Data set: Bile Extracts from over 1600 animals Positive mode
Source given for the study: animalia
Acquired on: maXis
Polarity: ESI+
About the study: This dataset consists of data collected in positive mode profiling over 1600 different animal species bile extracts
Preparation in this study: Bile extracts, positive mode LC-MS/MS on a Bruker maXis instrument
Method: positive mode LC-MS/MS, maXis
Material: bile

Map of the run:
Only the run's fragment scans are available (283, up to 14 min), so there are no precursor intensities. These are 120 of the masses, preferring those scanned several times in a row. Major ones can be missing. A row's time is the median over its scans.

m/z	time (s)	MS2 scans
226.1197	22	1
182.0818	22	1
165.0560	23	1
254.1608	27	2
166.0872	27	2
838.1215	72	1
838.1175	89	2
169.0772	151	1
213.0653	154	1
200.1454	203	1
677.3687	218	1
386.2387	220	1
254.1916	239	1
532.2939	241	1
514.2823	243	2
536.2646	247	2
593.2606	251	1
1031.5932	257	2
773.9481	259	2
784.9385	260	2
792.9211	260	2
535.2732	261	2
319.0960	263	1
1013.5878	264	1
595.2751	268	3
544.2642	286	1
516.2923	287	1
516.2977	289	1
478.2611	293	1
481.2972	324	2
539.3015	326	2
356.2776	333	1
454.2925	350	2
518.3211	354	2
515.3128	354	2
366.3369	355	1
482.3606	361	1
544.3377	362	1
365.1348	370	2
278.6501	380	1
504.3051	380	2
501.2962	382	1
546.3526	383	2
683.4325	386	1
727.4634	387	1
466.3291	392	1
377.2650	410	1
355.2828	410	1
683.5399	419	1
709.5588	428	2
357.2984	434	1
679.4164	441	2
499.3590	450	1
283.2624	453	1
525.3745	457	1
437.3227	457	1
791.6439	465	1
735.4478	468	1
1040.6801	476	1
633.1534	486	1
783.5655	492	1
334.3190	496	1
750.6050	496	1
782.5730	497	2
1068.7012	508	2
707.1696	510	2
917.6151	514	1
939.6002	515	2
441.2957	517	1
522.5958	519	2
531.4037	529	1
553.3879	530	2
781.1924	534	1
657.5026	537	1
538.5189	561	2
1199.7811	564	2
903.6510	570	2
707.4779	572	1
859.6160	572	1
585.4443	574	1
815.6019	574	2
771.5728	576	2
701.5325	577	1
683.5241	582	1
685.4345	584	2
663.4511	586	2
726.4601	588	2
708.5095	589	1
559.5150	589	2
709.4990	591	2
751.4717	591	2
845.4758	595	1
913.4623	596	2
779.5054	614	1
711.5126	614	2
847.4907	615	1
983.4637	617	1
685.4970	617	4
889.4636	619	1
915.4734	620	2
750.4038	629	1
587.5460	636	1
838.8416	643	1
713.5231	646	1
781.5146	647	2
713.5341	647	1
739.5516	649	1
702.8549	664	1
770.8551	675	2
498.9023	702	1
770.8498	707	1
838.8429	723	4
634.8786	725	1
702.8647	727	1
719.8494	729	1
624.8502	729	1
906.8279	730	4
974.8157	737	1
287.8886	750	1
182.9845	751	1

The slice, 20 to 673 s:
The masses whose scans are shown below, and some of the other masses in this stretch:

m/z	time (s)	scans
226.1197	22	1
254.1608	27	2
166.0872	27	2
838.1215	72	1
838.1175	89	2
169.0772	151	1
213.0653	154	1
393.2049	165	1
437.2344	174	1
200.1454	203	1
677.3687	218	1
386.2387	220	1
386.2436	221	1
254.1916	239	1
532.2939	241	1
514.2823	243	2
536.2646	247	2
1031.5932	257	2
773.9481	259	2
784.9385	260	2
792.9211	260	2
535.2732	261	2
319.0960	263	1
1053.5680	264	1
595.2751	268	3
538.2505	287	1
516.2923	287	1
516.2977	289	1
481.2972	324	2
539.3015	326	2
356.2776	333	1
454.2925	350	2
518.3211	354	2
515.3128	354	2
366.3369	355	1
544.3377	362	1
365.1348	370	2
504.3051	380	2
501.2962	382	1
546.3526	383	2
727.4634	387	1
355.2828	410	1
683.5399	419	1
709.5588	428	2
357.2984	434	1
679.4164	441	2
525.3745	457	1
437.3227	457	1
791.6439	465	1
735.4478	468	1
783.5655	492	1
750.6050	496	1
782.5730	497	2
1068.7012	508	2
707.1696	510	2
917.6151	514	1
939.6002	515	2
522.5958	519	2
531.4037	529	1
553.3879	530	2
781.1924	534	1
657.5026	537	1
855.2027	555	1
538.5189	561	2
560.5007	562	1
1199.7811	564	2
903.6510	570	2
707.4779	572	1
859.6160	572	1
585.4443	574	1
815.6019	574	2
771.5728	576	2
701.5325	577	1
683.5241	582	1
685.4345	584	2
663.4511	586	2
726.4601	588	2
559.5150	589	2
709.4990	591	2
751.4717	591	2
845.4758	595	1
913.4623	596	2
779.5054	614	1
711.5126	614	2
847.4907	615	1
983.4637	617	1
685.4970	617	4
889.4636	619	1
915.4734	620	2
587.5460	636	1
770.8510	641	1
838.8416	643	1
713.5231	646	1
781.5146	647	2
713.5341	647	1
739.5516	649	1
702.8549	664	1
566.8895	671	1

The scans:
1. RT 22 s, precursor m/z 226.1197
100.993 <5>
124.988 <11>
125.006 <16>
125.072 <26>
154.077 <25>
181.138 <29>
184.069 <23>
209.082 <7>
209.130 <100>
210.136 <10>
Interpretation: Composition C8H21NO4P+; not identified further. A better scan would help confirm this. Much of the strong signal is not assigned to this ion.

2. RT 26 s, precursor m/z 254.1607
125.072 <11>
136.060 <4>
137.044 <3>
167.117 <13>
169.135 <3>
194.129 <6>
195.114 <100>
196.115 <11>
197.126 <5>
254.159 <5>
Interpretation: [M+H]+ of C11H19N5O2; a weak lead is Verpacamide A, NC(N)=NCCCC1NC(=O)C2CCCN2C1=O or something close to it. Confidence 0.57. Likely class: Carboxylic acids and derivatives.
Peaks:
- 125.072 C6H9N2O+
- 167.117 C9H15N2O+
- 194.129 C10H16N3O+
- 195.114 C10H15N2O2+
- 254.159 C11H20N5O2+ (precursor)

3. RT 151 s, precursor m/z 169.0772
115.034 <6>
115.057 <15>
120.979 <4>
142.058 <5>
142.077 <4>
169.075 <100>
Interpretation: Composition C11H9N2+; not identified further. A better scan would help confirm this.

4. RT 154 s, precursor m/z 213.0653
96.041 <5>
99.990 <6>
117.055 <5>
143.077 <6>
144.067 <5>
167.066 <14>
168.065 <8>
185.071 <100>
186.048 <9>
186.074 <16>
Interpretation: C12H9N2O2+; most likely C12H8N2O2 as [M+H]+. No structure assigned. A better scan would help confirm this. Confidence 0.80.
Chance of each structure for C12H8N2O2 [M+H]+:
- 9H-beta-carboline-3-carboxylic acid, O=C(O)c1cc2c3ccccc3nc-2c[nH]1, p=0.11
- 9H-pyrido[3,4-b]indole-3-carboxylic acid, O=C(O)c1cc2c(cn1)[nH]c1ccccc12, p=0.04
- something else, p=0.85
Peaks:
- 185.071 C11H9N2O+

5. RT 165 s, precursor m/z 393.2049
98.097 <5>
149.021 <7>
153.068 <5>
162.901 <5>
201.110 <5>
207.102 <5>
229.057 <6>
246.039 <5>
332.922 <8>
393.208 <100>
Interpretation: Tentative composition C16H34NaO9+. This ion alone may not settle the call. Confidence 0.60.
Peaks:
- 207.102 C12H15O3+
- 229.057 C6H13O9+
- 393.208 C16H34NaO9+ (precursor)

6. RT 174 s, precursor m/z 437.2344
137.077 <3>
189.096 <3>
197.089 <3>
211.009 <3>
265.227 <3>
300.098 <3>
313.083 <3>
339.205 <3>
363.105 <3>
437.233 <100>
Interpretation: Composition C18H38NaO10+; not identified further. This ion alone may not settle the call.

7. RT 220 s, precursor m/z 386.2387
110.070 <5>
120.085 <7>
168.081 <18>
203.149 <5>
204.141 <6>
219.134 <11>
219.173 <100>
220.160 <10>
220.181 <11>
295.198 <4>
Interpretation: Tentative composition C22H32N3O3+. A better scan would help confirm this. Confidence 0.73.
Chance of each structure for C22H31N3O3 [M+H]+:
- CC(C)(C)c1cc(CN2Cc3[nH]cnc3CC2C(=O)O)cc(C(C)(C)C)c1O (in silico), p=0.11
- something else, p=0.89
Peaks:
- 110.070 C5H8N3+
- 168.081 C12H10N+
- 219.173 C15H23O+
- 220.181 C13H22N3+

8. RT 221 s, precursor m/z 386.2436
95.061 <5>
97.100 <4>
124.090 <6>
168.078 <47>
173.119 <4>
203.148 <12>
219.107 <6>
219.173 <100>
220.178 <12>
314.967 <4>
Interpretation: C22H32N3O3+; most likely C22H31N3O3 as [M+H]+. No structure assigned. Confidence 0.71.
Chance of each structure for C22H31N3O3 [M+H]+:
- CC(C)(C)c1cc(CN2Cc3[nH]cnc3CC2C(=O)O)cc(C(C)(C)C)c1O (in silico), p=0.17
- something else, p=0.83
Peaks:
- 95.061 C5H7N2+
- 97.100 C7H13+

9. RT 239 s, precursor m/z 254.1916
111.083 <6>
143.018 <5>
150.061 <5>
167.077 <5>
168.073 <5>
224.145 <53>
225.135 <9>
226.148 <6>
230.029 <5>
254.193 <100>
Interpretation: Composition C18H24N+; not identified further. A better scan would help confirm this. Confidence 0.94.
Peaks:
- 224.145 C16H18N+
- 254.193 C18H24N+ (precursor)

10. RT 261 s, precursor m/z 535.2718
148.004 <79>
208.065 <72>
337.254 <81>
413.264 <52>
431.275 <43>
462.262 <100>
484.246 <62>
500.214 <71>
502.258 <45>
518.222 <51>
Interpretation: Composition C27H44NaO7S+; not identified further. This ion alone may not settle the call.

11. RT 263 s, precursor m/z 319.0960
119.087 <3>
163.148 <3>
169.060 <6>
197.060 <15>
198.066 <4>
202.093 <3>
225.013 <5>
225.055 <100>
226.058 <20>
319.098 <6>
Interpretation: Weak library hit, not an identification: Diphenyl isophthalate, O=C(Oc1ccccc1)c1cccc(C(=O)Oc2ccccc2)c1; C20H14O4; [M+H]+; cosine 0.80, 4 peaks.

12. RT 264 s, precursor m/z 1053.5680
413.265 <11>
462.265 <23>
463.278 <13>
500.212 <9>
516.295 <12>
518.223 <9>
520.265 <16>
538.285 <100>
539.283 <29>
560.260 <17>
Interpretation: Composition C52H90N2NaO14S2+; not identified further. Much of the strong signal is not assigned to this ion.

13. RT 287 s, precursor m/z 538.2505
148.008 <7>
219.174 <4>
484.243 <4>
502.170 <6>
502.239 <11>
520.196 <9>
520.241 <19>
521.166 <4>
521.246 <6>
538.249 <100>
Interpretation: Neutral losses: H2O to 520.241.

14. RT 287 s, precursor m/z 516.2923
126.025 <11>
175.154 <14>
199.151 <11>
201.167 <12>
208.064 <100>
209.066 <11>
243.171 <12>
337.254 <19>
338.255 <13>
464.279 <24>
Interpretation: C26H46NO7S+; most likely C26H45NO7S as [M+H]+. No structure assigned. A better scan would help confirm this. Confidence 0.91.
Chance of each structure for C26H45NO7S [M+H]+:
- CC(CCC(=O)NCCS(=O)(=O)O)C1CCC2C3(O)CCC4CC(O)CCC4(C)C3CC(O)C12C, p=0.07
- Taurocholic acid, CC(CCC(=O)NCCS(=O)(=O)O)C1CCC2C3C(O)CC4CC(O)CCC4(C)C3CC(O)C12C, p=0.06
- something else, p=0.87
Peaks:
- 199.151 C12H23S+
- 201.167 C12H25S+
- 208.064 C7H14NO4S+
- 338.255 C16H36NO6+

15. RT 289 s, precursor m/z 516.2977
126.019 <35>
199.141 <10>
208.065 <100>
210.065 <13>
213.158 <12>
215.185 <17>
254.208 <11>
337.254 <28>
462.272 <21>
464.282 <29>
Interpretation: [M+H]+ of C26H45NO7S; a weak lead is CC(CCC(=O)NCCS(=O)(=O)O)C1C(O)CC2C3C(O)CC4CC(O)CCC4(C)C3CCC21C or something close to it. Confidence 0.60. Likely class: Steroids and steroid derivatives.
Chance of each structure for C26H45NO7S [M+H]+:
- CC(CCC(=O)NCCS(=O)(=O)O)C1C(O)CC2C3C(O)CC4CC(O)CCC4(C)C3CCC21C, p=0.07
- CC(CCC(=O)NCCS(=O)(=O)O)C1CCC2C3(O)CCC4CC(O)CCC4(C)C3CC(O)C12C, p=0.06
- something else, p=0.87
Peaks:
- 126.019 C5H4NO3+
- 208.065 C7H14NO4S+

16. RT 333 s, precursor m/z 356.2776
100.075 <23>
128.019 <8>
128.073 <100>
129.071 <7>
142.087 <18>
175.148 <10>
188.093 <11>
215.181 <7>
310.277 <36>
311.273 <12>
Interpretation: Composition C20H38NO4+; not identified further. A better scan would help confirm this. Much of the strong signal is not assigned to this ion.

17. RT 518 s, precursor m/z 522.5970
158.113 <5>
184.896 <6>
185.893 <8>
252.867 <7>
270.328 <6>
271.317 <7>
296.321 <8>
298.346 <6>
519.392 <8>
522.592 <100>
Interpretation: Tentative composition C36H76N+. A better scan would help confirm this.

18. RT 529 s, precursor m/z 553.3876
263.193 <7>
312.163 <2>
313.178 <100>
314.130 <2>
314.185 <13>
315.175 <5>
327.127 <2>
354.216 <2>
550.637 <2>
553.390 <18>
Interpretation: Tentative composition C30H58NaO5S+. Confidence 0.71.
Chance of each structure for C30H58O5S [M+Na]+:
- Didodecyl 3,3'-sulphinylbispropionate, CCCCCCCCCCCCOC(=O)CC[S+]([O-])CCC(=O)OCCCCCCCCCCCC, p=0.37
- something else, p=0.63
Peaks:
- 313.178 C15H30NaO3S+
- 553.390 C30H58NaO5S+ (precursor)

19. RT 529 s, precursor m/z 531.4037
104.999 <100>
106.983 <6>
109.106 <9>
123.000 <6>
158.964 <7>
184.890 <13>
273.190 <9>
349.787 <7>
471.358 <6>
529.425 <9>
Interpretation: Tentative composition C30H59O5S+. A better scan would help confirm this. Confidence 0.74.
Chance of each structure for C30H58O5S [M+H]+:
- Didodecyl 3,3'-sulphinylbispropionate, CCCCCCCCCCCCOC(=O)CC[S+]([O-])CCC(=O)OCCCCCCCCCCCC, p=0.18
- something else, p=0.82
Peaks:
- 104.999 C3H5O2S+
- 273.190 C15H29O2S+

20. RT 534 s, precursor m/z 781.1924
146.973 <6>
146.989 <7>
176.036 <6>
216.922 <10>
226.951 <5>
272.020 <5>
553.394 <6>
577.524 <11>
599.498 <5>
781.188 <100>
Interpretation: Reads as siloxane background ion. A better scan would help confirm this. Confidence 0.93.

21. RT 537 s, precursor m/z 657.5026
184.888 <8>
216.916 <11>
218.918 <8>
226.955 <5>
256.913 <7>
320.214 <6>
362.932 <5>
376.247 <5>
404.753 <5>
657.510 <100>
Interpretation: Tentative composition C39H70NaO6+. A better scan would help confirm this.

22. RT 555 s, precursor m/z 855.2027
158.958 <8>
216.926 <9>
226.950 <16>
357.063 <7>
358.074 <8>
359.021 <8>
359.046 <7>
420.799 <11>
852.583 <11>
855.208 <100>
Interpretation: Tentative composition C42H40NaO18+. A better scan would help confirm this.

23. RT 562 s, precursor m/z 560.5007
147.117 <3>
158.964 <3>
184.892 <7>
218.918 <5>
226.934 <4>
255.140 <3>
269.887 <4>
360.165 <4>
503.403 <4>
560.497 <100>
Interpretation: Tentative composition C36H66NO3+. A better scan would help confirm this.

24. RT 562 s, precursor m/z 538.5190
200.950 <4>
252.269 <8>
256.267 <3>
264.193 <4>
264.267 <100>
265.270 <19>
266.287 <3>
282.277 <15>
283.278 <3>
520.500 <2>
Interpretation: [M+H]+ of Cer 18:1;O2/16:0, C34H67NO3 (rule-based lipid annotation).
Peaks:
- 252.269 C17H34N+
- 264.267 C18H34N+
- 282.277 C18H36NO+

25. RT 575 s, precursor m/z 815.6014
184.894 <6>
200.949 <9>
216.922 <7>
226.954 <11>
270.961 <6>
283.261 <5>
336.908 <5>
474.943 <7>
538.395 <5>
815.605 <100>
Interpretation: Tentative composition C48H84N2O6P+. A better scan would help confirm this.

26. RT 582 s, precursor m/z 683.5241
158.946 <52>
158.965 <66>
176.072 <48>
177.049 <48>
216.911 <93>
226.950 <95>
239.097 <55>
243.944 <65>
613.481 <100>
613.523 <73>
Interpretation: Tentative composition C41H72NaO6+. This ion alone may not settle the call.

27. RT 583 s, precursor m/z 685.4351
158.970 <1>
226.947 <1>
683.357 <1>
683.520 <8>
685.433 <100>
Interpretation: Composition C42H63NaO4P+; not identified further. This ion alone may not settle the call.

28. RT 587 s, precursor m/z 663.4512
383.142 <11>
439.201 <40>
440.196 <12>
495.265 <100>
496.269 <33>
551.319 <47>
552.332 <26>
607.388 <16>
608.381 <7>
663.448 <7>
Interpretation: Likely Tris(2,4-di-tert-butylphenyl)phosphate, CC(C)(C)c1ccc(OP(=O)(Oc2ccc(C(C)(C)C)cc2C(C)(C)C)Oc2ccc(C(C)(C)C)cc2C(C)(C)C)c(C(C)(C)C)c1 (C42H63O4P, [M+H]+). Confidence 0.83. Likely class: Organic phosphoric acids and derivatives.
Chance of each structure for C42H63O4P [M+H]+:
- Tris(2,4-di-tert-butylphenyl)phosphate, CC(C)(C)c1ccc(OP(=O)(Oc2ccc(C(C)(C)C)cc2C(C)(C)C)Oc2ccc(C(C)(C)C)cc2C(C)(C)C)c(C(C)(C)C)c1, p=0.83
- something else, p=0.17
Peaks:
- 383.142 C22H24O4P+
- 439.201 C26H32O4P+
- 495.265 C30H40O4P+
- 607.388 C38H56O4P+
- 663.448 C42H64O4P+ (precursor)

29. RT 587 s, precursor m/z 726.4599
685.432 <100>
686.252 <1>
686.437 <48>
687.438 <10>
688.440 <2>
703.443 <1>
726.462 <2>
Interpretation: Candidate ion formulas, none certain: C35H68NO14+, score 0.14.

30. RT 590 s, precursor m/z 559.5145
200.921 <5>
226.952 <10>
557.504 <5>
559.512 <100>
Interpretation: Reads as inorganic or metal-containing ion. A better scan would help confirm this. Confidence 0.78.

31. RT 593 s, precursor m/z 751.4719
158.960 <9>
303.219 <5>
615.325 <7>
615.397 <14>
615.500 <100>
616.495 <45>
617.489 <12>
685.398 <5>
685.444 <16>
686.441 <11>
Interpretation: Tentative composition C40H73KO8P+. This ion alone may not settle the call. Confidence 0.65.
Peaks:
- 158.960 C3H5KO3P+
- 303.219 C16H31O5+
- 685.398 C38H63KO6P+

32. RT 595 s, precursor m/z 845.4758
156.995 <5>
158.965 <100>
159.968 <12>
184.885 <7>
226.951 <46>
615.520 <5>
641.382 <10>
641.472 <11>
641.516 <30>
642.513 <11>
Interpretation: Tentative composition C45H75KO10P+. This ion alone may not settle the call.

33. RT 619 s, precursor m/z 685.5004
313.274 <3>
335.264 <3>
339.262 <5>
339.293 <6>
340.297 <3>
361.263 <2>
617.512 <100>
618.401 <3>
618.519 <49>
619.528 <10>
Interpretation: Reads as inorganic or metal-containing ion. A better scan would help confirm this. Confidence 0.78.

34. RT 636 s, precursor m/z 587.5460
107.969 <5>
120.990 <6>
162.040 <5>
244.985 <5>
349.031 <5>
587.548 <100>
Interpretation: Reads as inorganic or metal-containing ion. A better scan would help confirm this. Confidence 0.78.

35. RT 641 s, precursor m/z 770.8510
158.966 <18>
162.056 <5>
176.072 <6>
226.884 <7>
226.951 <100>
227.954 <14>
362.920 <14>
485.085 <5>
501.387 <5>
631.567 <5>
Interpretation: Reads as salt cluster ion. Confidence 0.90.

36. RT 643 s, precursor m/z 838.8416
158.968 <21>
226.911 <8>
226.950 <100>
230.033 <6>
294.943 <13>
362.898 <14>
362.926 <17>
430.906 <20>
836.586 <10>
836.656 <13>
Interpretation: Reads as salt cluster ion. Confidence 0.89.

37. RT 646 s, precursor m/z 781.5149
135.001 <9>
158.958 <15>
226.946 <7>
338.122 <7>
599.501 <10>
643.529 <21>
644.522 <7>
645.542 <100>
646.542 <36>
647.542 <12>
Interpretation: Tentative composition C42H79KO8P+. This ion alone may not settle the call. Confidence 0.62.
Peaks:
- 599.501 C39H67O4+

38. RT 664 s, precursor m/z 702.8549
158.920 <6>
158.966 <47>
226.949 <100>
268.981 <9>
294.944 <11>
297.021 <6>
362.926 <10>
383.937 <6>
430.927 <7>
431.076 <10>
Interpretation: Probably not a sample metabolite as such: salt cluster ion, C7H14O21P2Na9+. Confidence 0.82.

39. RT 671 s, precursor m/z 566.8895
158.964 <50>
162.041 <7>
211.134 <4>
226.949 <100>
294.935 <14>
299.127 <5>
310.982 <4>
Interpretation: Reads as salt cluster ion. Confidence 0.80.

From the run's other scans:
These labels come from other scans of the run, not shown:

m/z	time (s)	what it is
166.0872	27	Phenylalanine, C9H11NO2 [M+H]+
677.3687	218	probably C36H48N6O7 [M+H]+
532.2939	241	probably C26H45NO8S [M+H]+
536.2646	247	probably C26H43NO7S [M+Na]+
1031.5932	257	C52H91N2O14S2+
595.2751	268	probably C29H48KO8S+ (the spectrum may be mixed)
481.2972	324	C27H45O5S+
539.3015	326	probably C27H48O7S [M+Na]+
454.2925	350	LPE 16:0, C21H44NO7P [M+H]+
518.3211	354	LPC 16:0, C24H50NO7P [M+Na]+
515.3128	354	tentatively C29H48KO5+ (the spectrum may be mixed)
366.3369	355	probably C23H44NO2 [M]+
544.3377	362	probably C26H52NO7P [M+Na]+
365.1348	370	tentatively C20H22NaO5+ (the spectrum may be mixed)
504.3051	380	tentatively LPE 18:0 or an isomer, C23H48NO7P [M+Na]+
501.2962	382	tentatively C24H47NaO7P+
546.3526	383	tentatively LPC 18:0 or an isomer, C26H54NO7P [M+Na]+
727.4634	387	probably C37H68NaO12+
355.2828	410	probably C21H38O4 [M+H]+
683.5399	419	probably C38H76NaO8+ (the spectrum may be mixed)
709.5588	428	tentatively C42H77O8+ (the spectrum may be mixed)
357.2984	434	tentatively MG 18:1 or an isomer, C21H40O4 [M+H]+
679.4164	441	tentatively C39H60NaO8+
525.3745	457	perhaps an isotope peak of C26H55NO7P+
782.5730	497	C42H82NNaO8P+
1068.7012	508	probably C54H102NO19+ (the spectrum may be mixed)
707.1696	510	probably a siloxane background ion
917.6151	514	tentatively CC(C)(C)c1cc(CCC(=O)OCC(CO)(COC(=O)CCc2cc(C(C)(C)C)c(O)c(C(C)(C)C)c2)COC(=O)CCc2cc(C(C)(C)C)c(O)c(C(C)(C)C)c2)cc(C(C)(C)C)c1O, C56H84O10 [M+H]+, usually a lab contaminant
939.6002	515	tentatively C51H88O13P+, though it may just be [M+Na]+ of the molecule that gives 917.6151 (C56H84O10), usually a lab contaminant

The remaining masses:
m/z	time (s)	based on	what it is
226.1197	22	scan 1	probably C8H21NO4P+ (the spectrum may be mixed)
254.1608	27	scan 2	tentatively Verpacamide A or an isomer, C11H19N5O2 [M+H]+
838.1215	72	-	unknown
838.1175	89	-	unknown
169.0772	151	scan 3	probably C11H9N2+
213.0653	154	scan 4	probably C12H8N2O2 [M+H]+
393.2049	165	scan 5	tentatively C16H34NaO9+
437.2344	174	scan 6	probably C18H38NaO10+
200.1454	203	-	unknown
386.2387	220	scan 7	tentatively C22H32N3O3+
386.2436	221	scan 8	probably C22H31N3O3 [M+H]+
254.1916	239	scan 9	probably C18H24N+
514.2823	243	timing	probably [M+H-H2O]+ of the molecule that gives 532.2939 (C26H45NO8S)
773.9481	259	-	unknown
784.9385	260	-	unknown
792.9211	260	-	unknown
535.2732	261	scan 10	probably C27H44NaO7S+
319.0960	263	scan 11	unknown
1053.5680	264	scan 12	probably C52H90N2NaO14S2+ (the spectrum may be mixed)
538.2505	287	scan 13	unknown
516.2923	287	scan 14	probably C26H45NO7S [M+H]+
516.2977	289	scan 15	tentatively CC(CCC(=O)NCCS(=O)(=O)O)C1C(O)CC2C3C(O)CC4CC(O)CCC4(C)C3CCC21C or an isomer, C26H45NO7S [M+H]+
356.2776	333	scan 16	probably C20H38NO4+ (the spectrum may be mixed)
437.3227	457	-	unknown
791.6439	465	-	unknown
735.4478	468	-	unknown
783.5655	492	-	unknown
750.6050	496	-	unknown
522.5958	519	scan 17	tentatively C36H76N+
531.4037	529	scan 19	tentatively C30H59O5S+
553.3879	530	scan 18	tentatively C30H58NaO5S+
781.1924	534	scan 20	probably a siloxane background ion
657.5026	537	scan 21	tentatively C39H70NaO6+
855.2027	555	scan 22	tentatively C42H40NaO18+
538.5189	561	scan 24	Cer 18:1;O2/16:0, C34H67NO3 [M+H]+
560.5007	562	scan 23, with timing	tentatively C36H66NO3+, though it may just be [M+Na]+ of the molecule that gives 538.5189 (Cer 18:1;O2/16:0)
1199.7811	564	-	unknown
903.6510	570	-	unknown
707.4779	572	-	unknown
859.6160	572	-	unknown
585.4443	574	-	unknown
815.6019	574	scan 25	tentatively C48H84N2O6P+
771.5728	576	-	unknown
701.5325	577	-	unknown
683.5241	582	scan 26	tentatively C41H72NaO6+
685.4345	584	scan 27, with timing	probably [M+Na]+ of the molecule that gives 663.4511 (likely Tris(2,4-di-tert-butylphenyl)phosphate), usually a lab contaminant
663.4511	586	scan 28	likely Tris(2,4-di-tert-butylphenyl)phosphate, C42H63O4P [M+H]+, usually a lab contaminant
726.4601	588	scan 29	unknown
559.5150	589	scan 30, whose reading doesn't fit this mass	unknown
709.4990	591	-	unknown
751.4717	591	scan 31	tentatively C40H73KO8P+
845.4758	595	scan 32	tentatively C45H75KO10P+
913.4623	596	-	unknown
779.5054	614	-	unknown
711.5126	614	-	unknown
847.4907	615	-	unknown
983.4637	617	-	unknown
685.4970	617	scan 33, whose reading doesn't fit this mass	unknown
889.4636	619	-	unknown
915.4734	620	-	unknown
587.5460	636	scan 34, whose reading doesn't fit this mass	unknown
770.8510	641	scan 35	probably a salt cluster ion
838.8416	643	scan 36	probably a salt cluster ion
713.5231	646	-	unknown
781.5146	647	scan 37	tentatively C42H79KO8P+
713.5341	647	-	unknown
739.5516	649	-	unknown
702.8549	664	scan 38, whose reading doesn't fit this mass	unknown
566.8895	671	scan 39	probably a salt cluster ion

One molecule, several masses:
- At 241 s, 2 masses probably come from one molecule, C26H45NO8S: 532.2939 [M+H]+ and 514.2823 [M+H-H2O]+.
- At 586 s, 2 masses probably come from one molecule, likely Tris(2,4-di-tert-butylphenyl)phosphate (C42H63O4P), usually a lab contaminant: 663.4511 [M+H]+ and 685.4345 [M+Na]+.